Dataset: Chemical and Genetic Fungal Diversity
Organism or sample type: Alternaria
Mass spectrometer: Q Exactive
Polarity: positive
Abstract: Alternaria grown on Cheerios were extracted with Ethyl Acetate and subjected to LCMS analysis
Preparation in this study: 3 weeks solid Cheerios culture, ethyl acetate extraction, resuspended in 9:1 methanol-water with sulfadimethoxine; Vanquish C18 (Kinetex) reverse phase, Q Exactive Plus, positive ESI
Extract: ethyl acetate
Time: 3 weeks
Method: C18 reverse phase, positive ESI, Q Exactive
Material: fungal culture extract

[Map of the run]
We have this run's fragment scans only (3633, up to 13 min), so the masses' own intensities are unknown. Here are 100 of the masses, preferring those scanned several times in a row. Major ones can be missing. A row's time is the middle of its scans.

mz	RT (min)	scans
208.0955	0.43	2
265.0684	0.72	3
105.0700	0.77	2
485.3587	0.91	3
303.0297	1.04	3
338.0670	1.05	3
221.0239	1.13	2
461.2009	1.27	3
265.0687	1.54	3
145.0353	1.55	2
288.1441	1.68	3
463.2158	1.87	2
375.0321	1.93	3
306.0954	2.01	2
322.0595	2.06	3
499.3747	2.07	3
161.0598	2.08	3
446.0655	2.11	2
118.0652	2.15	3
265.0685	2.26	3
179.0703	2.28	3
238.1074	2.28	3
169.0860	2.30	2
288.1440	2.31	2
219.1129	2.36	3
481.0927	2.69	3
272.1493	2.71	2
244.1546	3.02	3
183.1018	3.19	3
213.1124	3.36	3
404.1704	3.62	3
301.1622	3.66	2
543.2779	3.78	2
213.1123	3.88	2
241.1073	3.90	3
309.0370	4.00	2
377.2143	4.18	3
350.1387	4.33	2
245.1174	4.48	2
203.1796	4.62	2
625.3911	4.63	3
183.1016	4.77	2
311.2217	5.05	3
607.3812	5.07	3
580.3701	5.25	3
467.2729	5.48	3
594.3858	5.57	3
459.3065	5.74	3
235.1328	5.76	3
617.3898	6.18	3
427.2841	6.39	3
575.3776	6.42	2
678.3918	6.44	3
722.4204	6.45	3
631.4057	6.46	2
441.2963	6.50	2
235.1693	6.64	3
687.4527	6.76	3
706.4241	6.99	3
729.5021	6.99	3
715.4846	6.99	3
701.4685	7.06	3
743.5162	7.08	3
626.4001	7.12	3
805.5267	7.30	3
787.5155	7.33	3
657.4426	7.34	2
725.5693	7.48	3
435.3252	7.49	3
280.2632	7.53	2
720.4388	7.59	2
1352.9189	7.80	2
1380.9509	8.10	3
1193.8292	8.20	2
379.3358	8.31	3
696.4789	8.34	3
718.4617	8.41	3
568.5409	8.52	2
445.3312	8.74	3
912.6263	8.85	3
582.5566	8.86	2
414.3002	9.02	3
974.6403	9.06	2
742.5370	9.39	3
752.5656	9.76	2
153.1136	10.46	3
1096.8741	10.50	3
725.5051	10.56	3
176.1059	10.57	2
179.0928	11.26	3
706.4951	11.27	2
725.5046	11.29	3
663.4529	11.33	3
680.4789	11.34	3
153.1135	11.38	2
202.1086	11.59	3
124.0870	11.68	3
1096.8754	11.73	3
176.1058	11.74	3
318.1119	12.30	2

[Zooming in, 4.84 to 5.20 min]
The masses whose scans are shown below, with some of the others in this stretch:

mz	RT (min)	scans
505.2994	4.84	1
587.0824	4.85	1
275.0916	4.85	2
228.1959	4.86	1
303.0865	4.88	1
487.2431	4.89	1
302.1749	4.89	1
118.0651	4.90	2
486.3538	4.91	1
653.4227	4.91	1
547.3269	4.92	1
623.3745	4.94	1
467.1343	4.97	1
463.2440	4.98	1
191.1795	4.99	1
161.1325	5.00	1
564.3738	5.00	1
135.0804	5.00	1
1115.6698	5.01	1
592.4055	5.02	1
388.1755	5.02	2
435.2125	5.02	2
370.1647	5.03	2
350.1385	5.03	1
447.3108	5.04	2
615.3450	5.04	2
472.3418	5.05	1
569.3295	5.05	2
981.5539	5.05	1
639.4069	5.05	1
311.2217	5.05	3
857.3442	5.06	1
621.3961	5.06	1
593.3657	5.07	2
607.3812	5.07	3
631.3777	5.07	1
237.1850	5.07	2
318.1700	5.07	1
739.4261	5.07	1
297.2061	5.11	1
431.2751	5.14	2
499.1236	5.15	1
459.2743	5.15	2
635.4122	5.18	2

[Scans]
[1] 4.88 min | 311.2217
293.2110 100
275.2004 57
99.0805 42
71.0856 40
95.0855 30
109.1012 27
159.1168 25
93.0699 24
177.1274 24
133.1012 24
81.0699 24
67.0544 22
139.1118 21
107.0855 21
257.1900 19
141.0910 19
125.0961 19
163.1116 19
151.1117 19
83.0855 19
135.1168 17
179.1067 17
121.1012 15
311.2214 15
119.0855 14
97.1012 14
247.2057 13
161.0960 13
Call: Composition C18H31O4+; not identified further.
Peak assignments:
  311.2214: C18H31O4+ precursor
  293.2110: C18H29O3+ loss of H2O
  275.2004: C18H27O2+ loss of 2 H2O
  257.1900: C18H25O+ loss of 3 H2O
  247.2057: C17H27O+ loss of CH2O2 + H2O
  179.1067: C11H15O2+
  177.1274: C12H17O+
  163.1116: C11H15O+
  161.0960: C11H13O+
  159.1168: C12H15+
  151.1117: C10H15O+
  141.0910: C8H13O2+
  139.1118: C9H15O+
  135.1168: C10H15+
  133.1012: C10H13+
  125.0961: C8H13O+
  121.1012: C9H13+
  119.0855: C9H11+
  109.1012: C8H13+
  107.0855: C8H11+
  99.0805: C6H11O+
  97.1012: C7H13+
  95.0855: C7H11+
  93.0699: C7H9+
  83.0855: C6H11+
  81.0699: C6H9+
  71.0856: C5H11+
  67.0544: C5H7+

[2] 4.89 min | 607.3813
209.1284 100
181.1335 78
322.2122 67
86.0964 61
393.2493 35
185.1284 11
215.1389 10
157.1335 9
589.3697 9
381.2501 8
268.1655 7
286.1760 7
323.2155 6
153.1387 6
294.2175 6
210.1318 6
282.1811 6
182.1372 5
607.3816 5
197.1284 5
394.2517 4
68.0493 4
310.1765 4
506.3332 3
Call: Ion formula probably C30H51N6O7+.
Peak assignments:
  607.3816: C30H51N6O7+ precursor
  589.3697: C30H49N6O6+ loss of H2O
  393.2493: C20H33N4O4+
  381.2501: C19H33N4O4+
  322.2122: C17H28N3O3+
  294.2175: C16H28N3O2+
  286.1760: C13H24N3O4+
  282.1811: C14H24N3O3+
  268.1655: C13H22N3O3+
  215.1389: C10H19N2O3+
  209.1284: C11H17N2O2+
  197.1284: C10H17N2O2+
  185.1284: C9H17N2O2+
  181.1335: C10H17N2O+
  157.1335: C8H17N2O+
  153.1387: C9H17N2+
  86.0964: C5H12N+
Possible structures for C30H50N6O7 [M+H]+ (probability):
  fusahexin, CC(C)CC1NC(=O)C(C)NC(=O)C(CC(C)C)NC(=O)C(CC(C)C)NC(=O)C2CCC3OC(C)C(NC1=O)C(=O)N32 10%
  CCC(C)C1NC(=O)C2CC=CN2C(=O)C(C(C)O)NC(=O)C(CC(C)C)NC(=O)C(C)NC(=O)C(CC(C)C)NC1=O (in silico) 7%
  none of these 83%

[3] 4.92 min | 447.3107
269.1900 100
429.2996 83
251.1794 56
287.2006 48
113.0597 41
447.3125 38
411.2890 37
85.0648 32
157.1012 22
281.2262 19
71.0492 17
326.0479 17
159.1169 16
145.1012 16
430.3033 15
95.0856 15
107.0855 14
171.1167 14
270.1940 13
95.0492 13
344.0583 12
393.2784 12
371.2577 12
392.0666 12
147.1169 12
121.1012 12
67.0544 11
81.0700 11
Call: Composition C27H43O5+; not identified further. Likely class: Steroids and steroid derivatives.
Peak assignments:
  447.3125: C27H43O5+ precursor
  429.2996: C27H41O4+ loss of H2O
  411.2890: C27H39O3+ loss of 2 H2O
  393.2784: C27H37O2+ loss of 3 H2O
  371.2577: C24H35O3+ loss of C3H8O2
  287.2006: C19H27O2+
  281.2262: C21H29+
  269.1900: C19H25O+
  171.1167: C13H15+
  159.1169: C12H15+
  157.1012: C12H13+
  147.1169: C11H15+
  145.1012: C11H13+
  121.1012: C9H13+
  113.0597: C6H9O2+
  107.0855: C8H11+
  95.0856: C7H11+
  95.0492: C6H7O+
  85.0648: C5H9O+
  81.0700: C6H9+
  71.0492: C4H7O+
  67.0544: C5H7+

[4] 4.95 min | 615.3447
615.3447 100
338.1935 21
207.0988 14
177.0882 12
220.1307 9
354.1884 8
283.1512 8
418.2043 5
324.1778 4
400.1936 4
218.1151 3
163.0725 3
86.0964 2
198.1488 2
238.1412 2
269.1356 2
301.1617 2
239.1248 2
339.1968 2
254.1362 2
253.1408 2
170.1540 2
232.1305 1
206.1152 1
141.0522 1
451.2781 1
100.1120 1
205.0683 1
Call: Low-mass fragments fit 170.1540 C10H20NO+, 100.1120 C6H14N+, 86.0964 C5H12N+.

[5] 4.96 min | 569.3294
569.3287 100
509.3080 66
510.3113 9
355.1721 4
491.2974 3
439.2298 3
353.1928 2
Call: Likely formula C28H50O10 ([M+Na]+, ion C28H50NaO10+). Likely class: Prenol lipids.
Peak assignments:
  569.3287: C28H50NaO10+ precursor
  509.3080: C26H46NaO8+ loss of C2H4O2
  491.2974: C26H44NaO7+ loss of C2H6O3
  355.1721: C16H28NaO7+
Possible structures for C28H50O10 [M+Na]+ (probability):
  Cosmosporaside H, CC(=O)OC(CC(O)C(C)(O)CCC=C(C)C)C(C)=CCOC(C(O)CO)C(O)C(CO)OCC=C(C)C 18%
  none of these 82%

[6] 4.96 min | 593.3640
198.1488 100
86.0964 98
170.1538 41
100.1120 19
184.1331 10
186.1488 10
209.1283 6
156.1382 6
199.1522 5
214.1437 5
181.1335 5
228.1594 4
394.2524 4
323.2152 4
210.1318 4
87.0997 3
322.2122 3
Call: Low-mass fragments fit 170.1538 C10H20NO+, 156.1382 C9H18NO+, 100.1120 C6H14N+, 86.0964 C5H12N+. Often a marker: 86.0964 (leucine or isoleucine immonium); isomers are possible.

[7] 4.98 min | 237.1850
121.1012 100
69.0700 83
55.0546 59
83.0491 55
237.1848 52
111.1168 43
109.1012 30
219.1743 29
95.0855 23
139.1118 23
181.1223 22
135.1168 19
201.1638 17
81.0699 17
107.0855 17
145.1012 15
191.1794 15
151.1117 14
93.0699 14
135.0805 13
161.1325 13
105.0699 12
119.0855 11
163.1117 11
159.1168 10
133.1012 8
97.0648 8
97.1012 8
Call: Composition C15H25O2+; not identified further.
Peak assignments:
  237.1848: C15H25O2+ precursor
  219.1743: C15H23O+ loss of H2O
  201.1638: C15H21+ loss of 2 H2O
  191.1794: C14H23+ loss of CH2O2
  181.1223: C11H17O2+ loss of C4H8
  163.1117: C11H15O+ loss of C4H10O
  161.1325: C12H17+ loss of C3H8O2
  159.1168: C12H15+
  151.1117: C10H15O+ loss of C5H10O
  139.1118: C9H15O+ loss of C6H10O
  135.1168: C10H15+
  135.0805: C9H11O+
  133.1012: C10H13+
  121.1012: C9H13+
  119.0855: C9H11+
  111.1168: C8H15+
  109.1012: C8H13+
  107.0855: C8H11+
  105.0699: C8H9+
  97.1012: C7H13+
  97.0648: C6H9O+
  95.0855: C7H11+
  93.0699: C7H9+
  83.0491: C5H7O+
  81.0699: C6H9+
  69.0700: C5H9+
  55.0546: C4H7+

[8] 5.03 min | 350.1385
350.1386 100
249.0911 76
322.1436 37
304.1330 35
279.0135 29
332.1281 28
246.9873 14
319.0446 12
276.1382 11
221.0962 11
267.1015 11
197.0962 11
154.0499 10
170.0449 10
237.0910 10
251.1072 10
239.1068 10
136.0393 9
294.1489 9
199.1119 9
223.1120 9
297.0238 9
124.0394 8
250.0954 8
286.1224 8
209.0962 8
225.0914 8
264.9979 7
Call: Composition C21H20NO4+; not identified further.
Peak assignments:
  350.1386: C21H20NO4+ precursor
  332.1281: C21H18NO3+ loss of H2O
  322.1436: C20H20NO3+ loss of CO
  304.1330: C20H18NO2+ loss of CH2O2
  294.1489: C19H20NO2+ loss of C2O2
  286.1224: C20H16NO+ loss of CH2O2 + H2O
  276.1382: C19H18NO+ loss of C2H2O3
  267.1015: C17H15O3+ loss of C4H5NO
  251.1072: C17H15O2+ loss of C4H5NO2
  249.0911: C17H13O2+
  239.1068: C16H15O2+
  237.0910: C16H13O2+
  225.0914: C15H13O2+
  223.1120: C16H15O+
  221.0962: C16H13O+
  209.0962: C15H13O+
  199.1119: C14H15O+
  197.0962: C14H13O+
  170.0449: C7H8NO4+
  154.0499: C7H8NO3+
  136.0393: C7H6NO2+
  124.0394: C6H6NO2+

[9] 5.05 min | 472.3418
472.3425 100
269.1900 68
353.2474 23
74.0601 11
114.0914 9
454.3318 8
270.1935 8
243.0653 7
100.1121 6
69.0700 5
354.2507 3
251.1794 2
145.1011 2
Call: Composition C29H46NO4+; not identified further. Likely class: Steroids and steroid derivatives.
Peak assignments:
  472.3425: C29H46NO4+ precursor
  454.3318: C29H44NO3+ loss of H2O
  353.2474: C24H33O2+
  269.1900: C19H25O+
  243.0653: C14H11O4+
  114.0914: C6H12NO+
  100.1121: C6H14N+
  74.0601: C3H8NO+
  69.0700: C5H9+

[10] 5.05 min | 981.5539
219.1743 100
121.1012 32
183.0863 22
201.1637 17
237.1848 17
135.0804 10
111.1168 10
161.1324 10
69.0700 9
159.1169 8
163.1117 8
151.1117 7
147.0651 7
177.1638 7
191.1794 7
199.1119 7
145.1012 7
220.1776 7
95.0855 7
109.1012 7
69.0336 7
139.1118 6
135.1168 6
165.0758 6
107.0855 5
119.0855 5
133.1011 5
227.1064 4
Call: Low-mass fragments fit 163.1117 C11H15O+, 161.1324 C12H17+, 159.1169 C12H15+, 151.1117 C10H15O+, 145.1012 C11H13+, 139.1118 C9H15O+, 135.1168 C10H15+, 135.0804 C9H11O+, 133.1011 C10H13+, 121.1012 C9H13+, 119.0855 C9H11+, 111.1168 C8H15+, 109.1012 C8H13+, 107.0855 C8H11+, 95.0855 C7H11+, 69.0700 C5H9+, 69.0336 C4H5O+.

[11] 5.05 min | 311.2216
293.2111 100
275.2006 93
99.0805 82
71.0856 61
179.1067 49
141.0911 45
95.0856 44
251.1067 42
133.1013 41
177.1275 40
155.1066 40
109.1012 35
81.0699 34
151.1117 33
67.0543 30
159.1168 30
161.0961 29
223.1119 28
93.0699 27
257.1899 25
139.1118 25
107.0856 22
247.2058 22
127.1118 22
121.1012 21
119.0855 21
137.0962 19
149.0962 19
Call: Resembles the [M+H]+ spectrum of FA 18:2;O (m/z 297.2424); the precursor differs by +O -H2. That gives C18H30O4 ([M+H]+). The link is tentative.
Peak assignments:
  293.2111: C18H29O3+ loss of H2O
  275.2006: C18H27O2+ loss of 2 H2O
  257.1899: C18H25O+ loss of 3 H2O
  247.2058: C17H27O+ loss of CH2O2 + H2O
  179.1067: C11H15O2+
  177.1275: C12H17O+
  161.0961: C11H13O+
  151.1117: C10H15O+
  149.0962: C10H13O+
  141.0911: C8H13O2+
  137.0962: C9H13O+
  133.1013: C10H13+
  127.1118: C8H15O+
  121.1012: C9H13+
  119.0855: C9H11+
  109.1012: C8H13+
  107.0856: C8H11+
  99.0805: C6H11O+
  95.0856: C7H11+
  93.0699: C7H9+
  81.0699: C6H9+
  71.0856: C5H11+
  67.0543: C5H7+

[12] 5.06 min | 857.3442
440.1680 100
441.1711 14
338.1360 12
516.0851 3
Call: Ion formula probably C44H54N2NaO14+. Another ion of the same compound would help confirm this.
Peak assignments:
  440.1680: C22H27NNaO7+
  338.1360: C18H21NNaO4+

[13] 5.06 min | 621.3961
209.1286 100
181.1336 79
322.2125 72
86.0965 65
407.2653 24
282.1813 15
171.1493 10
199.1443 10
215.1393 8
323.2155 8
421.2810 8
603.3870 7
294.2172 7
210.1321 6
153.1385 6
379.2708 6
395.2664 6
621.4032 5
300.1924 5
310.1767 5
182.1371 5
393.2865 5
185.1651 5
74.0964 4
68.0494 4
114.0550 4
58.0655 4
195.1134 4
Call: Low-mass fragments fit 171.1493 C9H19N2O+, 153.1385 C9H17N2+, 86.0965 C5H12N+. Often a marker: 86.0965 (leucine or isoleucine immonium); isomers are possible. Tentative formulas, best first: C31H53N6O7+, score 0.23.

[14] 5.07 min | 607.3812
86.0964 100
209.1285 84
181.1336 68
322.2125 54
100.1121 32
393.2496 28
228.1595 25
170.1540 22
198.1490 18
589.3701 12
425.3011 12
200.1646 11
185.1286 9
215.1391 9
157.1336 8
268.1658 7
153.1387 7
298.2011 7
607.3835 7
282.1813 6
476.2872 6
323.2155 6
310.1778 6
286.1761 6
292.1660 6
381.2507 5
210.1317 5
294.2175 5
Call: Ion formula probably C30H51N6O7+.
Peak assignments:
  607.3835: C30H51N6O7+ precursor
  589.3701: C30H49N6O6+ loss of H2O
  476.2872: C24H38N5O5+
  393.2496: C20H33N4O4+
  381.2507: C19H33N4O4+
  322.2125: C17H28N3O3+
  298.2011: C16H28NO4+
  294.2175: C16H28N3O2+
  292.1660: C15H22N3O3+
  286.1761: C13H24N3O4+
  282.1813: C14H24N3O3+
  268.1658: C13H22N3O3+
  228.1595: C12H22NO3+
  215.1391: C10H19N2O3+
  209.1285: C11H17N2O2+
  200.1646: C11H22NO2+
  198.1490: C11H20NO2+
  185.1286: C9H17N2O2+
  181.1336: C10H17N2O+
  170.1540: C10H20NO+
  157.1336: C8H17N2O+
  153.1387: C9H17N2+
  100.1121: C6H14N+
  86.0964: C5H12N+
Possible structures for C30H50N6O7 [M+H]+ (probability):
  fusahexin, CC(C)CC1NC(=O)C(C)NC(=O)C(CC(C)C)NC(=O)C(CC(C)C)NC(=O)C2CCC3OC(C)C(NC1=O)C(=O)N32 10%
  CCC(C)C1NC(=O)C2CC=CN2C(=O)C(C(C)O)NC(=O)C(CC(C)C)NC(=O)C(C)NC(=O)C(CC(C)C)NC1=O (in silico) 7%
  none of these 83%

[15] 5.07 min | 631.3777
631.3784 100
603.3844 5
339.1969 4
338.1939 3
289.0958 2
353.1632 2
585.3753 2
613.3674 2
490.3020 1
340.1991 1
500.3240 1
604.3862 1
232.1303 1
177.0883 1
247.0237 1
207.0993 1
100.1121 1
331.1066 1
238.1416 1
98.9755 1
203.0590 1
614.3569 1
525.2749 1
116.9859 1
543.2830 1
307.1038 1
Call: Neutral losses: H2O to 613.3674, CO to 603.3844. Low-mass fragments fit 100.1121 C6H14N+.

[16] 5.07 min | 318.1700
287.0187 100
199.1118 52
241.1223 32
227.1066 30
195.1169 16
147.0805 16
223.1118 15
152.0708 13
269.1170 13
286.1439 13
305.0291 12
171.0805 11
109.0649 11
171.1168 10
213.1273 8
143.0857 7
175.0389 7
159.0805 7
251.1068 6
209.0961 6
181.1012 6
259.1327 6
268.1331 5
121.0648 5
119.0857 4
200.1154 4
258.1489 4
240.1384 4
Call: Ion formula probably C18H24NO4+.
Peak assignments:
  286.1439: C17H20NO3+ loss of CH4O
  269.1170: C17H17O3+
  268.1331: C17H18NO2+
  259.1327: C16H19O3+ loss of C2H5NO
  258.1489: C16H20NO2+ loss of C2H4O2
  251.1068: C17H15O2+
  241.1223: C16H17O2+ loss of C2H7NO2
  240.1384: C16H18NO+ loss of C2H6O3
  227.1066: C15H15O2+ loss of C3H9NO2
  223.1118: C16H15O+
  213.1273: C15H17O+
  209.0961: C15H13O+
  199.1118: C14H15O+
  195.1169: C15H15+
  181.1012: C14H13+
  175.0389: C10H7O3+
  171.1168: C13H15+
  171.0805: C12H11O+
  159.0805: C11H11O+
  152.0708: C8H10NO2+
  147.0805: C10H11O+
  143.0857: C11H11+
  121.0648: C8H9O+
  119.0857: C9H11+
  109.0649: C7H9O+

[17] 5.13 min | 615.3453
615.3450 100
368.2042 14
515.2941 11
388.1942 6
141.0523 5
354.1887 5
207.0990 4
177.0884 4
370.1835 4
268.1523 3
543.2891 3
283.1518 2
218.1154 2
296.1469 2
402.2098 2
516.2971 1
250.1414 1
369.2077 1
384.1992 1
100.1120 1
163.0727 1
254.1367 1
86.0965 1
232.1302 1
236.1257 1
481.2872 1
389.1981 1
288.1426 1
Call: Low-mass fragments fit 100.1120 C6H14N+, 86.0965 C5H12N+.

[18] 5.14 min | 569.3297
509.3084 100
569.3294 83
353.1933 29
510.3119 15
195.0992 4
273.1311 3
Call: Likely formula C28H50O10 ([M+Na]+, ion C28H50NaO10+). Likely class: Prenol lipids.
Peak assignments:
  569.3294: C28H50NaO10+ precursor
  509.3084: C26H46NaO8+ loss of C2H4O2
  353.1933: C17H30NaO6+
Possible structures for C28H50O10 [M+Na]+ (probability):
  Cosmosporaside H, CC(=O)OC(CC(O)C(C)(O)CCC=C(C)C)C(C)=CCOC(C(O)CO)C(O)C(CO)OCC=C(C)C 18%
  none of these 82%

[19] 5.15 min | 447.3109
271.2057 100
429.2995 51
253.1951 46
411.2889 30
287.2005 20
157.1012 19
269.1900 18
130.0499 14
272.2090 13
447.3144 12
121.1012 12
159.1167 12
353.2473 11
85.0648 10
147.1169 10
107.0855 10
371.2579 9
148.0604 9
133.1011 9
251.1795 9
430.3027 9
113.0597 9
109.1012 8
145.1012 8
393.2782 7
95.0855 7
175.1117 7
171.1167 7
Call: Composition C27H43O5+; not identified further.
Peak assignments:
  447.3144: C27H43O5+ precursor
  429.2995: C27H41O4+ loss of H2O
  411.2889: C27H39O3+ loss of 2 H2O
  393.2782: C27H37O2+ loss of 3 H2O
  371.2579: C24H35O3+ loss of C3H8O2
  353.2473: C24H33O2+
  287.2005: C19H27O2+
  271.2057: C19H27O+
  269.1900: C19H25O+
  253.1951: C19H25+
  175.1117: C12H15O+
  171.1167: C13H15+
  159.1167: C12H15+
  157.1012: C12H13+
  147.1169: C11H15+
  145.1012: C11H13+
  133.1011: C10H13+
  121.1012: C9H13+
  113.0597: C6H9O2+
  109.1012: C8H13+
  107.0855: C8H11+
  95.0855: C7H11+
  85.0648: C5H9O+

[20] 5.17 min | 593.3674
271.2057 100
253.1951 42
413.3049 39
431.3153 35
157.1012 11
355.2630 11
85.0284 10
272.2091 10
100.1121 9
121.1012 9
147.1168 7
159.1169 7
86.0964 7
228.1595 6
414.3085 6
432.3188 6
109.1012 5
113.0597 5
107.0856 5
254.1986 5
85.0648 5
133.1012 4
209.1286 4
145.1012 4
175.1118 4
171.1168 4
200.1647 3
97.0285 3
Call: Likely formula C33H52O9 ([M+H]+, ion C33H53O9+). Likely class: Steroids and steroid derivatives.
Peak assignments:
  431.3153: C27H43O4+
  413.3049: C27H41O3+
  355.2630: C24H35O2+
  271.2057: C19H27O+
  253.1951: C19H25+
  159.1169: C12H15+
  157.1012: C12H13+
  147.1168: C11H15+
  133.1012: C10H13+
  121.1012: C9H13+
  113.0597: C6H9O2+
  109.1012: C8H13+
  107.0856: C8H11+
  85.0648: C5H9O+
  85.0284: C4H5O2+

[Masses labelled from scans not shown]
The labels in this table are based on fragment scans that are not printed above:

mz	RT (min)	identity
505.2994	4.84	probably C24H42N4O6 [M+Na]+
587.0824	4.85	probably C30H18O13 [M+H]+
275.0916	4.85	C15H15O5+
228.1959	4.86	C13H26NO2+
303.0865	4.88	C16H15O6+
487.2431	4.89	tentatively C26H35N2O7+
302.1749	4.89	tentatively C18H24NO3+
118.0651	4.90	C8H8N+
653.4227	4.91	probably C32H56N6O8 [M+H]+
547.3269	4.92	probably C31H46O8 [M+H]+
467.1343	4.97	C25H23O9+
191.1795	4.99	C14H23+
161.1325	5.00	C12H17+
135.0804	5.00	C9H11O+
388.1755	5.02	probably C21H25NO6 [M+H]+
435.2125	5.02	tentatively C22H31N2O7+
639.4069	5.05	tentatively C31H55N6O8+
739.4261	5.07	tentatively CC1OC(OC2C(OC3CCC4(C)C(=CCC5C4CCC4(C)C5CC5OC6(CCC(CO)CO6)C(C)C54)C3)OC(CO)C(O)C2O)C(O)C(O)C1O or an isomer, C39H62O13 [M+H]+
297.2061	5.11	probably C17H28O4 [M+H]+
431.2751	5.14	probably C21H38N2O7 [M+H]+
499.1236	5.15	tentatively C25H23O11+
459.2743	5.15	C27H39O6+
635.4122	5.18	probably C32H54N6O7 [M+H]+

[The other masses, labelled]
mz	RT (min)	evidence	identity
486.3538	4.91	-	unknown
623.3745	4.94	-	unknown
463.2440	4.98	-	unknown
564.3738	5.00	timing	probably [M+NH4]+ of the molecule that gives 569.3295 (C28H50O10)
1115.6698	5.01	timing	probably [2M+Na]+ of the molecule that gives 569.3295 (C28H50O10)
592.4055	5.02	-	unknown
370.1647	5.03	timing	probably [M+H-H2O]+ of the molecule that gives 388.1755 (C21H25NO6)
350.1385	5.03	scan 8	C21H20NO4+
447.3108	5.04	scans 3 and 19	C27H43O5+
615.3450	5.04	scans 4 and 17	unknown
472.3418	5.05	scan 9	C29H46NO4+
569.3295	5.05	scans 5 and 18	probably C28H50O10 [M+Na]+
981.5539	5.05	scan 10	unknown
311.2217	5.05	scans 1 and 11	probably C18H30O4 [M+H]+
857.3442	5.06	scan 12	tentatively C44H54N2NaO14+
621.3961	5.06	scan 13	unknown
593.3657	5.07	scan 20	probably C33H52O9 [M+H]+
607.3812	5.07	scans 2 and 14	tentatively C30H51N6O7+
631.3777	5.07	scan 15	unknown
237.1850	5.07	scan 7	C15H25O2+
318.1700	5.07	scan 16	tentatively C18H24NO4+

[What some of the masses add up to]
- At 5.02 min, 2 masses probably come from one molecule, C21H25NO6: 388.1755 [M+H]+ and 370.1647 [M+H-H2O]+.
- At 5.05 min, 3 masses probably come from one molecule, C28H50O10: 569.3295 [M+Na]+, 564.3738 [M+NH4]+ and 1115.6698 [2M+Na]+.